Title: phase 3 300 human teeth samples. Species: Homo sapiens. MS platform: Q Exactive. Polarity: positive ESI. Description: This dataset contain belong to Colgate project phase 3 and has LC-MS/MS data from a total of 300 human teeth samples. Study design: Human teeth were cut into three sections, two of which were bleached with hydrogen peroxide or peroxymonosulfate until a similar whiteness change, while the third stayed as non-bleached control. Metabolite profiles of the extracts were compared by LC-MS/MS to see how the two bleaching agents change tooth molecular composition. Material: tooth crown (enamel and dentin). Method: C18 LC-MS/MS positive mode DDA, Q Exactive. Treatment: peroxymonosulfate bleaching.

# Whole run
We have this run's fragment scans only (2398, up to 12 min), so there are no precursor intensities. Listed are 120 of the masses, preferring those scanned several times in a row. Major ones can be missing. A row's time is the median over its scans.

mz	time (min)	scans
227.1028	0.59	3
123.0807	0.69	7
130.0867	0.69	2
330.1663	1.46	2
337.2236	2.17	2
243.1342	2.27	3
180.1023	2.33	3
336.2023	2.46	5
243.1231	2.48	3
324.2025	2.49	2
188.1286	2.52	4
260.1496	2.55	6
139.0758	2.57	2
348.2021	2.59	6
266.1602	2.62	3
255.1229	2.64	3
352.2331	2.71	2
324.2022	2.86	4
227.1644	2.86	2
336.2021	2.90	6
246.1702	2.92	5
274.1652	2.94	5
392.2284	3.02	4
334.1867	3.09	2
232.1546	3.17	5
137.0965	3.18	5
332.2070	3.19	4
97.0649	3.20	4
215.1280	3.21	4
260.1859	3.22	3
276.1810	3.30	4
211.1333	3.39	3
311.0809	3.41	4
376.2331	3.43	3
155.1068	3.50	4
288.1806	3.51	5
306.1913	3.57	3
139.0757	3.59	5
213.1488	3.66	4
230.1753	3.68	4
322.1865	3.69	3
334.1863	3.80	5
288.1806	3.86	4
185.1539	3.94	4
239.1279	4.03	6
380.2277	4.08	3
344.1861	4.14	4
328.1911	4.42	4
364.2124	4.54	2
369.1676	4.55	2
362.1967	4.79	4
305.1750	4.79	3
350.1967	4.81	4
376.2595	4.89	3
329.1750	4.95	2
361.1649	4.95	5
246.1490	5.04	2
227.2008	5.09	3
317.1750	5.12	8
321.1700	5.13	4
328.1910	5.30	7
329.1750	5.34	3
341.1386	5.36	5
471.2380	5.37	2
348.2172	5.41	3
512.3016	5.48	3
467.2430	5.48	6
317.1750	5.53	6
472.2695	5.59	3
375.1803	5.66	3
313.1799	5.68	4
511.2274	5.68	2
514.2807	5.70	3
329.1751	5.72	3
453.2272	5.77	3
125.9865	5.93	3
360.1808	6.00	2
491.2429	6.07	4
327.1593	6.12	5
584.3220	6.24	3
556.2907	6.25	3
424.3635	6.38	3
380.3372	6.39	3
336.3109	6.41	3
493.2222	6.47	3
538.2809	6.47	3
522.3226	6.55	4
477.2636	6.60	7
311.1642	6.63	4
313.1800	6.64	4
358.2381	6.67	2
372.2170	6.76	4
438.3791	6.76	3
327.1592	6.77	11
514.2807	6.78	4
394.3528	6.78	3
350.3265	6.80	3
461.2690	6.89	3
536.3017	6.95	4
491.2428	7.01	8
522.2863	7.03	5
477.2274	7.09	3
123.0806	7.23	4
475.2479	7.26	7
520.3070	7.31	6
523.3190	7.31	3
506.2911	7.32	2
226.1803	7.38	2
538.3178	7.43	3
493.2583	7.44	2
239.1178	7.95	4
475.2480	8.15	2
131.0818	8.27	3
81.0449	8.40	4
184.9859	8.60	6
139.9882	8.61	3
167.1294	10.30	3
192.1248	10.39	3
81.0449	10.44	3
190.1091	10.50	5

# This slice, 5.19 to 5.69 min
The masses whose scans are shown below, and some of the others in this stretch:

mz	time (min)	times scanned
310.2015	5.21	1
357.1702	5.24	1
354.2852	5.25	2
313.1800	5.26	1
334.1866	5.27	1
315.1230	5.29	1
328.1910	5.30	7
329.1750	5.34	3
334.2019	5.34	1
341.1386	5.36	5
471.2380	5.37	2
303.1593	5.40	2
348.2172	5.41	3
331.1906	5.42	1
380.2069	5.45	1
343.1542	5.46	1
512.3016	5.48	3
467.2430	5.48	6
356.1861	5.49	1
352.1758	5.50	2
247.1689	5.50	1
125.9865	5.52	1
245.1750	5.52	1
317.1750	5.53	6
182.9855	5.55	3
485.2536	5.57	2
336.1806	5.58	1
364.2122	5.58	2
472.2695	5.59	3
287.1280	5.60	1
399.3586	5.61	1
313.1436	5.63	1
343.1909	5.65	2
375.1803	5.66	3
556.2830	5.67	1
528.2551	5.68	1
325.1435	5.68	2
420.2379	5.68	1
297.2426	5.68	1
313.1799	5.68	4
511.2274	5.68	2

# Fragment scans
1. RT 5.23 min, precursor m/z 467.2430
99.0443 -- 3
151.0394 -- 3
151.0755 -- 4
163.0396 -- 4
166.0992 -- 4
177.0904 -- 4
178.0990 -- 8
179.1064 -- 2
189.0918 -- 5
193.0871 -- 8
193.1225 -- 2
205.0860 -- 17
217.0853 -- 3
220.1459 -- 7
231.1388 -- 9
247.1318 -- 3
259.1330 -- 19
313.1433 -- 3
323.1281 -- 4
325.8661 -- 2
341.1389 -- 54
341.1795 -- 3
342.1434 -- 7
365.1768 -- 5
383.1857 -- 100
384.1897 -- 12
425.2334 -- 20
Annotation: Ion formula C28H35O6+; adduct and structure open.
Peak formulas, by exact mass: m/z 189.0918 C12H13O2+; m/z 193.0871 C11H13O3+; m/z 205.0860 C12H13O3+; m/z 231.1388 C15H19O2+; m/z 259.1330 C16H19O3+; m/z 323.1281 C20H19O4+ (loss of C8H16O2); m/z 341.1389 C20H21O5+ (loss of C8H14O); m/z 365.1768 C23H25O4+ (loss of C5H10O2); m/z 383.1857 C23H27O5+ (loss of C5H8O); m/z 425.2334 C26H33O5+ (loss of C2H2O)

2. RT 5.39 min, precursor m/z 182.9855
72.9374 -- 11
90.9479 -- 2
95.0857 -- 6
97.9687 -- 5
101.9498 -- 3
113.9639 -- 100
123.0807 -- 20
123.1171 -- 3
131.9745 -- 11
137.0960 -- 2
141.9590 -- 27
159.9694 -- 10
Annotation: Reads as inorganic or metal-containing ion.

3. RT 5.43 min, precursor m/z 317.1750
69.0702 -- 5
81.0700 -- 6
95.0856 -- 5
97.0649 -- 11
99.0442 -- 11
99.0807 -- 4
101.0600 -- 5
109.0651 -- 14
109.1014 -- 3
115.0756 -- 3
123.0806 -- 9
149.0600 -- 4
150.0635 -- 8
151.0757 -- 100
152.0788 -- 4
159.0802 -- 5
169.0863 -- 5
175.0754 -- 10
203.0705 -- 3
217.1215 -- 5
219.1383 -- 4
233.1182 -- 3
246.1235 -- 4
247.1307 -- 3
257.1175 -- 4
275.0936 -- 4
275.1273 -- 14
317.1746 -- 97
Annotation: Ion formula C19H25O4+; adduct and structure open.
Peak formulas, by exact mass: m/z 69.0702 C5H9+; m/z 81.0700 C6H9+; m/z 95.0856 C7H11+; m/z 97.0649 C6H9O+; m/z 99.0442 C5H7O2+; m/z 99.0807 C6H11O+; m/z 101.0600 C5H9O2+; m/z 109.0651 C7H9O+; m/z 151.0757 C9H11O2+ (loss of C10H14O2); m/z 159.0802 C11H11O+ (loss of C8H14O3); m/z 169.0863 C9H13O3+ (loss of C10H12O); m/z 175.0754 C11H11O2+ (loss of C8H14O2); m/z 257.1175 C16H17O3+ (loss of C3H8O); m/z 275.1273 C16H19O4+ (loss of C3H6); m/z 317.1746 precursor

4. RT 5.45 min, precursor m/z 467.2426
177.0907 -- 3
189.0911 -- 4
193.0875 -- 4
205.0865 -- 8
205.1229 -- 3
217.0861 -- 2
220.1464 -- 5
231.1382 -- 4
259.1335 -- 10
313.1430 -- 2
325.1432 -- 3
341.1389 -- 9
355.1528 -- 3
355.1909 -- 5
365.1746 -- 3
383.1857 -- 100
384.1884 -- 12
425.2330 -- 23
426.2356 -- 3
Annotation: Best ion formula, uncertain: C28H35O6+.
Peak formulas, by exact mass: m/z 205.0865 C12H13O3+; m/z 259.1335 C16H19O3+; m/z 341.1389 C20H21O5+ (loss of C8H14O); m/z 355.1909 C22H27O4+ (loss of C6H8O2); m/z 383.1857 C23H27O5+ (loss of C5H8O); m/z 425.2330 C26H33O5+ (loss of C2H2O)

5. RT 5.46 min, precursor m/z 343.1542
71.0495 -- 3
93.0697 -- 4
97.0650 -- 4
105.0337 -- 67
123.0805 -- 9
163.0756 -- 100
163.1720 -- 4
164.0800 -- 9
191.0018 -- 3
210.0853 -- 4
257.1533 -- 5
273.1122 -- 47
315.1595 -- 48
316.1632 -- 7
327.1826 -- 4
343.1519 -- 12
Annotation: Ion formula C20H23O5+; adduct and structure open.
Peak formulas, by exact mass: m/z 93.0697 C7H9+; m/z 97.0650 C6H9O+; m/z 105.0337 C7H5O+; m/z 163.0756 C10H11O2+ (loss of C10H12O3); m/z 257.1533 C17H21O2+ (loss of C3H2O3); m/z 273.1122 C16H17O4+ (loss of C4H6O); m/z 315.1595 C19H23O4+ (loss of CO); m/z 343.1519 precursor

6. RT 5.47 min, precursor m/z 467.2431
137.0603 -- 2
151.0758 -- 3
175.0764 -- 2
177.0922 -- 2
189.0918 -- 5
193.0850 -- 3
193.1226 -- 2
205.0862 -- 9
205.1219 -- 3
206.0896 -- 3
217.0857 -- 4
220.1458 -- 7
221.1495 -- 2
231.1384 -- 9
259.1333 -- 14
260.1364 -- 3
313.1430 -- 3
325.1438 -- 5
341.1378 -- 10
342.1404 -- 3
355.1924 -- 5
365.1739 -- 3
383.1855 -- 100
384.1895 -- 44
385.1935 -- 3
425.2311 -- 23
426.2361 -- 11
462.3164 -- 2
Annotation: Best ion formula, uncertain: C28H35O6+.
Peak formulas, by exact mass: m/z 189.0918 C12H13O2+; m/z 205.0862 C12H13O3+; m/z 231.1384 C15H19O2+; m/z 259.1333 C16H19O3+; m/z 325.1438 C20H21O4+ (loss of C8H14O2); m/z 341.1378 C20H21O5+ (loss of C8H14O); m/z 355.1924 C22H27O4+ (loss of C6H8O2); m/z 383.1855 C23H27O5+ (loss of C5H8O)

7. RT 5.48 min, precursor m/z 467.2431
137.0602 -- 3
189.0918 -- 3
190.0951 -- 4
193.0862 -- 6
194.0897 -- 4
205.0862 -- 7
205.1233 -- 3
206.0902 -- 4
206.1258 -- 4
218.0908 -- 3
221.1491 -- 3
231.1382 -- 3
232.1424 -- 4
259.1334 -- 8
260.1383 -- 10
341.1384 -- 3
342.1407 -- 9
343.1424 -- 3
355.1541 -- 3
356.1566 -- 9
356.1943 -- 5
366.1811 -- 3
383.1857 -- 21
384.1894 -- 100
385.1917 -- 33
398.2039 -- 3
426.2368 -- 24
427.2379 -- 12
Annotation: Best ion formula, uncertain: C28H35O6+. This scan alone may not settle the call.

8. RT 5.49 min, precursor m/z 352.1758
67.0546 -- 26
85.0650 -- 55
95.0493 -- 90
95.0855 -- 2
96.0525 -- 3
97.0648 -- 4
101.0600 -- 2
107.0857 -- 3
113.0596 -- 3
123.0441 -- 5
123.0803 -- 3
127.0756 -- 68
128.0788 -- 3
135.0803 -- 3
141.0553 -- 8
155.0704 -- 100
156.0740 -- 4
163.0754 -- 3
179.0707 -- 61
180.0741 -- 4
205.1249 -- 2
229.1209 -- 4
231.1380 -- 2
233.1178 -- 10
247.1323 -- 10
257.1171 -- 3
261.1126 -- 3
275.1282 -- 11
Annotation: Likely formula C18H22O6 ([M+NH4]+, ion C18H26NO6+).
Peak formulas, by exact mass: m/z 67.0546 C5H7+; m/z 85.0650 C5H9O+; m/z 95.0493 C6H7O+; m/z 97.0648 C6H9O+; m/z 123.0441 C7H7O2+; m/z 127.0756 C7H11O2+; m/z 141.0553 C7H9O3+; m/z 155.0704 C8H11O3+ (loss of C10H15NO3); m/z 179.0707 C10H11O3+ (loss of C8H15NO3); m/z 233.1178 C14H17O3+ (loss of C4H9NO3); m/z 247.1323 C15H19O3+ (loss of C3H7NO3); m/z 275.1282 C16H19O4+ (loss of C2H7NO2)

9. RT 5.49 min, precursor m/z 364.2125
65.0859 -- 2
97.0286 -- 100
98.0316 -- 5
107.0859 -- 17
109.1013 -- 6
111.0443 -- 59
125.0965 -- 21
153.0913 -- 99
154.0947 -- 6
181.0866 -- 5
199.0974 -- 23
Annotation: Best ion formula, uncertain: C20H30NO5+.
Peak formulas, by exact mass: m/z 97.0286 C5H5O2+; m/z 107.0859 C8H11+; m/z 109.1013 C8H13+; m/z 111.0443 C6H7O2+; m/z 125.0965 C8H13O+; m/z 153.0913 C9H13O2+; m/z 181.0866 C10H13O3+ (loss of C10H17NO2); m/z 199.0974 C10H15O4+ (loss of C10H15NO)

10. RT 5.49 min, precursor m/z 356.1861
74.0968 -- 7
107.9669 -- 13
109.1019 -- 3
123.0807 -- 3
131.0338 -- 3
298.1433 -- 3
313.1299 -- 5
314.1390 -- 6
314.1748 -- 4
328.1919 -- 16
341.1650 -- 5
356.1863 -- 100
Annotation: Ion formula C21H26NO4+; adduct and structure open.
Peak formulas, by exact mass: m/z 74.0968 C4H12N+; m/z 109.1019 C8H13+; m/z 131.0338 C5H7O4+; m/z 298.1433 C18H20NO3+ (loss of C3H6O); m/z 314.1390 C18H20NO4+ (loss of C3H6); m/z 314.1748 C19H24NO3+ (loss of C2H2O); m/z 328.1919 C20H26NO3+ (loss of CO); m/z 356.1863 precursor

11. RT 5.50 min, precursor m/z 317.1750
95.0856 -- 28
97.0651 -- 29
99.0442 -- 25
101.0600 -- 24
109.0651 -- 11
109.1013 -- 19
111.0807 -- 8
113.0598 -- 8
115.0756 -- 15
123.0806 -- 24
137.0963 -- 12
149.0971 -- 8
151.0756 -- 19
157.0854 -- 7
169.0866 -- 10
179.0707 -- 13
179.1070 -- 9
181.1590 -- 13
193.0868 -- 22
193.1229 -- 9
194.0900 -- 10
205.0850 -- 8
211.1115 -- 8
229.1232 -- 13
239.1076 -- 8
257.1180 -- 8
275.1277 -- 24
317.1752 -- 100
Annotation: Likely formula C19H24O4 ([M+H]+, ion C19H25O4+).
Peak formulas, by exact mass: m/z 95.0856 C7H11+; m/z 97.0651 C6H9O+; m/z 99.0442 C5H7O2+; m/z 101.0600 C5H9O2+; m/z 109.0651 C7H9O+; m/z 109.1013 C8H13+; m/z 111.0807 C7H11O+; m/z 113.0598 C6H9O2+; m/z 115.0756 C6H11O2+; m/z 137.0963 C9H13O+ (loss of C10H12O3); m/z 149.0971 C10H13O+ (loss of C9H12O3); m/z 151.0756 C9H11O2+ (loss of C10H14O2); m/z 157.0854 C8H13O3+ (loss of C11H12O); m/z 169.0866 C9H13O3+ (loss of C10H12O); m/z 179.0707 C10H11O3+ (loss of C9H14O); m/z 179.1070 C11H15O2+ (loss of C8H10O2); m/z 181.1590 C12H21O+ (loss of C7H4O3); m/z 193.0868 C11H13O3+ (loss of C8H12O); m/z 193.1229 C12H17O2+ (loss of C7H8O2); m/z 211.1115 C15H15O+ (loss of C4H10O3); m/z 229.1232 C15H17O2+ (loss of C4H8O2); m/z 239.1076 C16H15O2+; m/z 257.1180 C16H17O3+ (loss of C3H8O); m/z 275.1277 C16H19O4+ (loss of C3H6); m/z 317.1752 precursor

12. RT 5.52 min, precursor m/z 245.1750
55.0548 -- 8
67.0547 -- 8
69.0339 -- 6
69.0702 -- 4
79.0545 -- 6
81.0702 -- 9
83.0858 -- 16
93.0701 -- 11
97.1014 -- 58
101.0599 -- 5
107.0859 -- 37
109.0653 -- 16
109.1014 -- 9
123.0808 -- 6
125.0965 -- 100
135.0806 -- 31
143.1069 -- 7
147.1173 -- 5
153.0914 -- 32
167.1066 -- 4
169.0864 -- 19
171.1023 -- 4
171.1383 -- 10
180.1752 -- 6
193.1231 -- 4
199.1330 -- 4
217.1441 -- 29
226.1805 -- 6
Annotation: Level 3: C13H24O4 | [M+H]+ | Diethyl azelate or isomer | CCOC(=O)CCCCCCCC(=O)OCC.
Peak formulas, by exact mass: m/z 81.0702 C6H9+ (loss of C7H16O4); m/z 83.0858 C6H11+ (loss of C7H14O4); m/z 93.0701 C7H9+; m/z 97.1014 C7H13+ (loss of C6H12O4); m/z 107.0859 C8H11+; m/z 109.1014 C8H13+ (loss of C5H12O4); m/z 125.0965 C8H13O+ (loss of C5H12O3); m/z 143.1069 C8H15O2+ (loss of C5H10O2); m/z 171.1023 C9H15O3+ (loss of C4H10O); m/z 171.1383 C10H19O2+ (loss of C3H6O2); m/z 199.1330 C11H19O3+ (loss of C2H6O); m/z 217.1441 C11H21O4+ (loss of C2H4)

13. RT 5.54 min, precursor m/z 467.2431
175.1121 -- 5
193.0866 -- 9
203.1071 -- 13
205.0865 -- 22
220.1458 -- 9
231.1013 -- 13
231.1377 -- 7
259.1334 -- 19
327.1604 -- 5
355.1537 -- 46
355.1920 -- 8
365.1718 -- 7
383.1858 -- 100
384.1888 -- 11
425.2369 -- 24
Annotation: Ion formula C28H35O6+; adduct and structure open.
Peak formulas, by exact mass: m/z 175.1121 C12H15O+; m/z 193.0866 C11H13O3+; m/z 203.1071 C13H15O2+; m/z 205.0865 C12H13O3+; m/z 231.1013 C14H15O3+; m/z 231.1377 C15H19O2+; m/z 259.1334 C16H19O3+; m/z 327.1604 C20H23O4+ (loss of C8H12O2); m/z 355.1537 C21H23O5+ (loss of C7H12O); m/z 355.1920 C22H27O4+ (loss of C6H8O2); m/z 383.1858 C23H27O5+ (loss of C5H8O)

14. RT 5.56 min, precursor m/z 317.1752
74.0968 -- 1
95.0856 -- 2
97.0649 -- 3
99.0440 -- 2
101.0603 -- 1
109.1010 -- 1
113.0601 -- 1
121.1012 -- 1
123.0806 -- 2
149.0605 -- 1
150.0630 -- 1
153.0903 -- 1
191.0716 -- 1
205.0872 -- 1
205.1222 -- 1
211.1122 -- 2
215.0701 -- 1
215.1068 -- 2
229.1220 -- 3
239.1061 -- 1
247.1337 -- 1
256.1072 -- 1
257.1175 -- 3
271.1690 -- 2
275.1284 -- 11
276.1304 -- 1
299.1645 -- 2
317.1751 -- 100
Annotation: Ion formula C19H25O4+; adduct and structure open.
Peak formulas, by exact mass: m/z 95.0856 C7H11+; m/z 97.0649 C6H9O+; m/z 99.0440 C5H7O2+; m/z 101.0603 C5H9O2+; m/z 109.1010 C8H13+; m/z 113.0601 C6H9O2+; m/z 121.1012 C9H13+ (loss of C10H12O4); m/z 149.0605 C9H9O2+ (loss of C10H16O2); m/z 191.0716 C11H11O3+ (loss of C8H14O); m/z 205.0872 C12H13O3+ (loss of C7H12O); m/z 205.1222 C13H17O2+ (loss of C6H8O2); m/z 211.1122 C15H15O+ (loss of C4H10O3); m/z 215.0701 C13H11O3+ (loss of C6H14O); m/z 215.1068 C14H15O2+ (loss of C5H10O2); m/z 229.1220 C15H17O2+ (loss of C4H8O2); m/z 239.1061 C16H15O2+; m/z 247.1337 C15H19O3+ (loss of C4H6O); m/z 257.1175 C16H17O3+ (loss of C3H8O); m/z 271.1690 C18H23O2+ (loss of CH2O2); m/z 275.1284 C16H19O4+ (loss of C3H6); m/z 299.1645 C19H23O3+ (loss of H2O); m/z 317.1751 precursor

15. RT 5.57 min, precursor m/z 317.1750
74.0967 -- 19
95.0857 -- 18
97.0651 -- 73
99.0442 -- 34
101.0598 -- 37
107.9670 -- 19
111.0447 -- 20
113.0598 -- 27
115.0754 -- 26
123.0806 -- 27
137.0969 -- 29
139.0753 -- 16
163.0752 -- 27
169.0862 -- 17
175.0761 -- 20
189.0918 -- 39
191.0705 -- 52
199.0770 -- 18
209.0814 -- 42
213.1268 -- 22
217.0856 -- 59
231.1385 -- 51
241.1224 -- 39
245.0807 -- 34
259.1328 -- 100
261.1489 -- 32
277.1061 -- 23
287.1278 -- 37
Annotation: Ion formula C19H25O4+; adduct and structure open.
Peak formulas, by exact mass: m/z 95.0857 C7H11+; m/z 97.0651 C6H9O+; m/z 99.0442 C5H7O2+; m/z 101.0598 C5H9O2+; m/z 111.0447 C6H7O2+; m/z 113.0598 C6H9O2+; m/z 115.0754 C6H11O2+; m/z 137.0969 C9H13O+ (loss of C10H12O3); m/z 139.0753 C8H11O2+ (loss of C11H14O2); m/z 163.0752 C10H11O2+ (loss of C9H14O2); m/z 169.0862 C9H13O3+ (loss of C10H12O); m/z 175.0761 C11H11O2+ (loss of C8H14O2); m/z 189.0918 C12H13O2+ (loss of C7H12O2); m/z 191.0705 C11H11O3+ (loss of C8H14O); m/z 209.0814 C11H13O4+ (loss of C8H12); m/z 217.0856 C13H13O3+ (loss of C6H12O); m/z 231.1385 C15H19O2+ (loss of C4H6O2); m/z 241.1224 C16H17O2+ (loss of C3H8O2); m/z 245.0807 C14H13O4+ (loss of C5H12); m/z 259.1328 C16H19O3+ (loss of C3H6O); m/z 261.1489 C16H21O3+ (loss of C3H4O); m/z 287.1278 C17H19O4+ (loss of C2H6)

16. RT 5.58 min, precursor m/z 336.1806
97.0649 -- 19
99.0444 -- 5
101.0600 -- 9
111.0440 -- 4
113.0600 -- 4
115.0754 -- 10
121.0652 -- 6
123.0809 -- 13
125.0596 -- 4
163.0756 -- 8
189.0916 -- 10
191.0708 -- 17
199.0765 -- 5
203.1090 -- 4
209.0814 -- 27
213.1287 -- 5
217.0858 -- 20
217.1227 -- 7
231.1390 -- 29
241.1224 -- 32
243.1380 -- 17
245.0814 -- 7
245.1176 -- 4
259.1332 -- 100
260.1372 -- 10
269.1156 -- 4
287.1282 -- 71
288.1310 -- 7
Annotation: Likely formula C18H22O5 ([M+NH4]+, ion C18H26NO5+).
Peak formulas, by exact mass: m/z 97.0649 C6H9O+; m/z 99.0444 C5H7O2+; m/z 101.0600 C5H9O2+; m/z 113.0600 C6H9O2+; m/z 115.0754 C6H11O2+; m/z 121.0652 C8H9O+; m/z 125.0596 C7H9O2+; m/z 163.0756 C10H11O2+ (loss of C8H15NO3); m/z 189.0916 C12H13O2+ (loss of C6H13NO3); m/z 191.0708 C11H11O3+ (loss of C7H15NO2); m/z 209.0814 C11H13O4+ (loss of C7H13NO); m/z 213.1287 C15H17O+ (loss of C3H9NO4); m/z 217.0858 C13H13O3+ (loss of C5H13NO2); m/z 217.1227 C14H17O2+ (loss of C4H9NO3); m/z 231.1390 C15H19O2+ (loss of C3H7NO3); m/z 241.1224 C16H17O2+; m/z 243.1380 C16H19O2+ (loss of C2H7NO3); m/z 245.1176 C15H17O3+ (loss of C3H9NO2); m/z 259.1332 C16H19O3+ (loss of C2H7NO2); m/z 287.1282 C17H19O4+

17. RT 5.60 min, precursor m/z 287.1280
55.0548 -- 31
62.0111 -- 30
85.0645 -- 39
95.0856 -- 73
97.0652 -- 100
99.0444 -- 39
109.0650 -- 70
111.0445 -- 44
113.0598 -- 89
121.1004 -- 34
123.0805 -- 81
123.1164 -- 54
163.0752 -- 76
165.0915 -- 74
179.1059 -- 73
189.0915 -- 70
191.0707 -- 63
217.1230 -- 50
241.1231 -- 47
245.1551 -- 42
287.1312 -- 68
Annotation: Ion formula C17H19O4+; adduct and structure open.
Peak formulas, by exact mass: m/z 55.0548 C4H7+; m/z 85.0645 C5H9O+; m/z 95.0856 C7H11+ (loss of C10H8O4); m/z 97.0652 C6H9O+ (loss of C11H10O3); m/z 99.0444 C5H7O2+ (loss of C12H12O2); m/z 109.0650 C7H9O+ (loss of C10H10O3); m/z 111.0445 C6H7O2+ (loss of C11H12O2); m/z 113.0598 C6H9O2+ (loss of C11H10O2); m/z 123.1164 C9H15+ (loss of C8H4O4); m/z 163.0752 C10H11O2+ (loss of C7H8O2); m/z 165.0915 C10H13O2+ (loss of C7H6O2); m/z 189.0915 C12H13O2+ (loss of C5H6O2); m/z 191.0707 C11H11O3+ (loss of C6H8O); m/z 217.1230 C14H17O2+ (loss of C3H2O2); m/z 241.1231 C16H17O2+ (loss of CH2O2); m/z 287.1312 precursor

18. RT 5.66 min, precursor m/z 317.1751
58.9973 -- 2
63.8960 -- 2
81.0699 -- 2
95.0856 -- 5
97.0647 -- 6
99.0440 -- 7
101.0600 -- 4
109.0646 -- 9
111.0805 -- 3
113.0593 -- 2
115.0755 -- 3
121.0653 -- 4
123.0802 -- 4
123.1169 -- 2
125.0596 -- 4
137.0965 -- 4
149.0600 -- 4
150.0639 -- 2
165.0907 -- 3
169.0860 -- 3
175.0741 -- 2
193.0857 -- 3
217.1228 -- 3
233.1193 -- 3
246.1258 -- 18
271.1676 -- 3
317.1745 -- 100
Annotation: Ion formula C19H25O4+; adduct and structure open.
Peak formulas, by exact mass: m/z 81.0699 C6H9+; m/z 95.0856 C7H11+; m/z 97.0647 C6H9O+; m/z 99.0440 C5H7O2+; m/z 101.0600 C5H9O2+; m/z 109.0646 C7H9O+; m/z 111.0805 C7H11O+; m/z 113.0593 C6H9O2+; m/z 115.0755 C6H11O2+; m/z 121.0653 C8H9O+ (loss of C11H16O3); m/z 123.1169 C9H15+ (loss of C10H10O4); m/z 125.0596 C7H9O2+ (loss of C12H16O2); m/z 137.0965 C9H13O+ (loss of C10H12O3); m/z 149.0600 C9H9O2+ (loss of C10H16O2); m/z 165.0907 C10H13O2+ (loss of C9H12O2); m/z 169.0860 C9H13O3+ (loss of C10H12O); m/z 193.0857 C11H13O3+ (loss of C8H12O); m/z 217.1228 C14H17O2+ (loss of C5H8O2); m/z 246.1258 C15H18O3+•; m/z 317.1745 precursor

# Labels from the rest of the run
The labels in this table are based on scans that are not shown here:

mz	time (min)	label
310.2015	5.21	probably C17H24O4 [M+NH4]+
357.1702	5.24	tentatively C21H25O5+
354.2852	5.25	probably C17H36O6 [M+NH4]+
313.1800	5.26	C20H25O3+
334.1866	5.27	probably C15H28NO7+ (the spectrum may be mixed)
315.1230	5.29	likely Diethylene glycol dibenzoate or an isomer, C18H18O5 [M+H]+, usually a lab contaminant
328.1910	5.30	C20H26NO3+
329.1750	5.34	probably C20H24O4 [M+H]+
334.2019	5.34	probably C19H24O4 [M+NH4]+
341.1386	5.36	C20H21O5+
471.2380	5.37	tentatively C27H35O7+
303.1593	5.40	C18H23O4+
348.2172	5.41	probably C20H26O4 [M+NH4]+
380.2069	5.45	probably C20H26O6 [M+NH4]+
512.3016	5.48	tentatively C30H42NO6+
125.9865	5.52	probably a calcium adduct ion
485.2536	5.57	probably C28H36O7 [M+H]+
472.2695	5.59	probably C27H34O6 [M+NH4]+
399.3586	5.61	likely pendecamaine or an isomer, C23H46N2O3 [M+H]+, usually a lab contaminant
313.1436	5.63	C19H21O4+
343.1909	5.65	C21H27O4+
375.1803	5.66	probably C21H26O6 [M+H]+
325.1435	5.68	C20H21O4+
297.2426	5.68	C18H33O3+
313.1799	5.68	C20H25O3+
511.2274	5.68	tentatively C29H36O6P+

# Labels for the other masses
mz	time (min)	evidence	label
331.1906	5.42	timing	probably [M+H]+ of the molecule that gives 348.2172 (C20H26O4)
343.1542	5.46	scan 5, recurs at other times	C20H23O5+ (perhaps background, or a peak's tail)
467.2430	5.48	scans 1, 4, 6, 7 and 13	C28H35O6+
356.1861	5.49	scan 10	C21H26NO4+
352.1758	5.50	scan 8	probably C18H22O6 [M+NH4]+
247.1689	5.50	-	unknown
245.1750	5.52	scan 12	tentatively Diethyl azelate or an isomer, C13H24O4 [M+H]+, usually a lab contaminant
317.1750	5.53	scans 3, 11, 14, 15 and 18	probably C19H24O4 [M+H]+
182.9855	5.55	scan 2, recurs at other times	probably an inorganic or metal-containing ion (perhaps background, or a peak's tail)
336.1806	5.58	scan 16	probably C18H22O5 [M+NH4]+
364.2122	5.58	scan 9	tentatively C20H30NO5+
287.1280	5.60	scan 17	C17H19O4+
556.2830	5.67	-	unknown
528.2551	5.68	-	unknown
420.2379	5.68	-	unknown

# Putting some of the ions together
- At 5.41 min, 2 masses probably come from one molecule, C20H26O4: 348.2172 [M+NH4]+ and 331.1906 [M+H]+.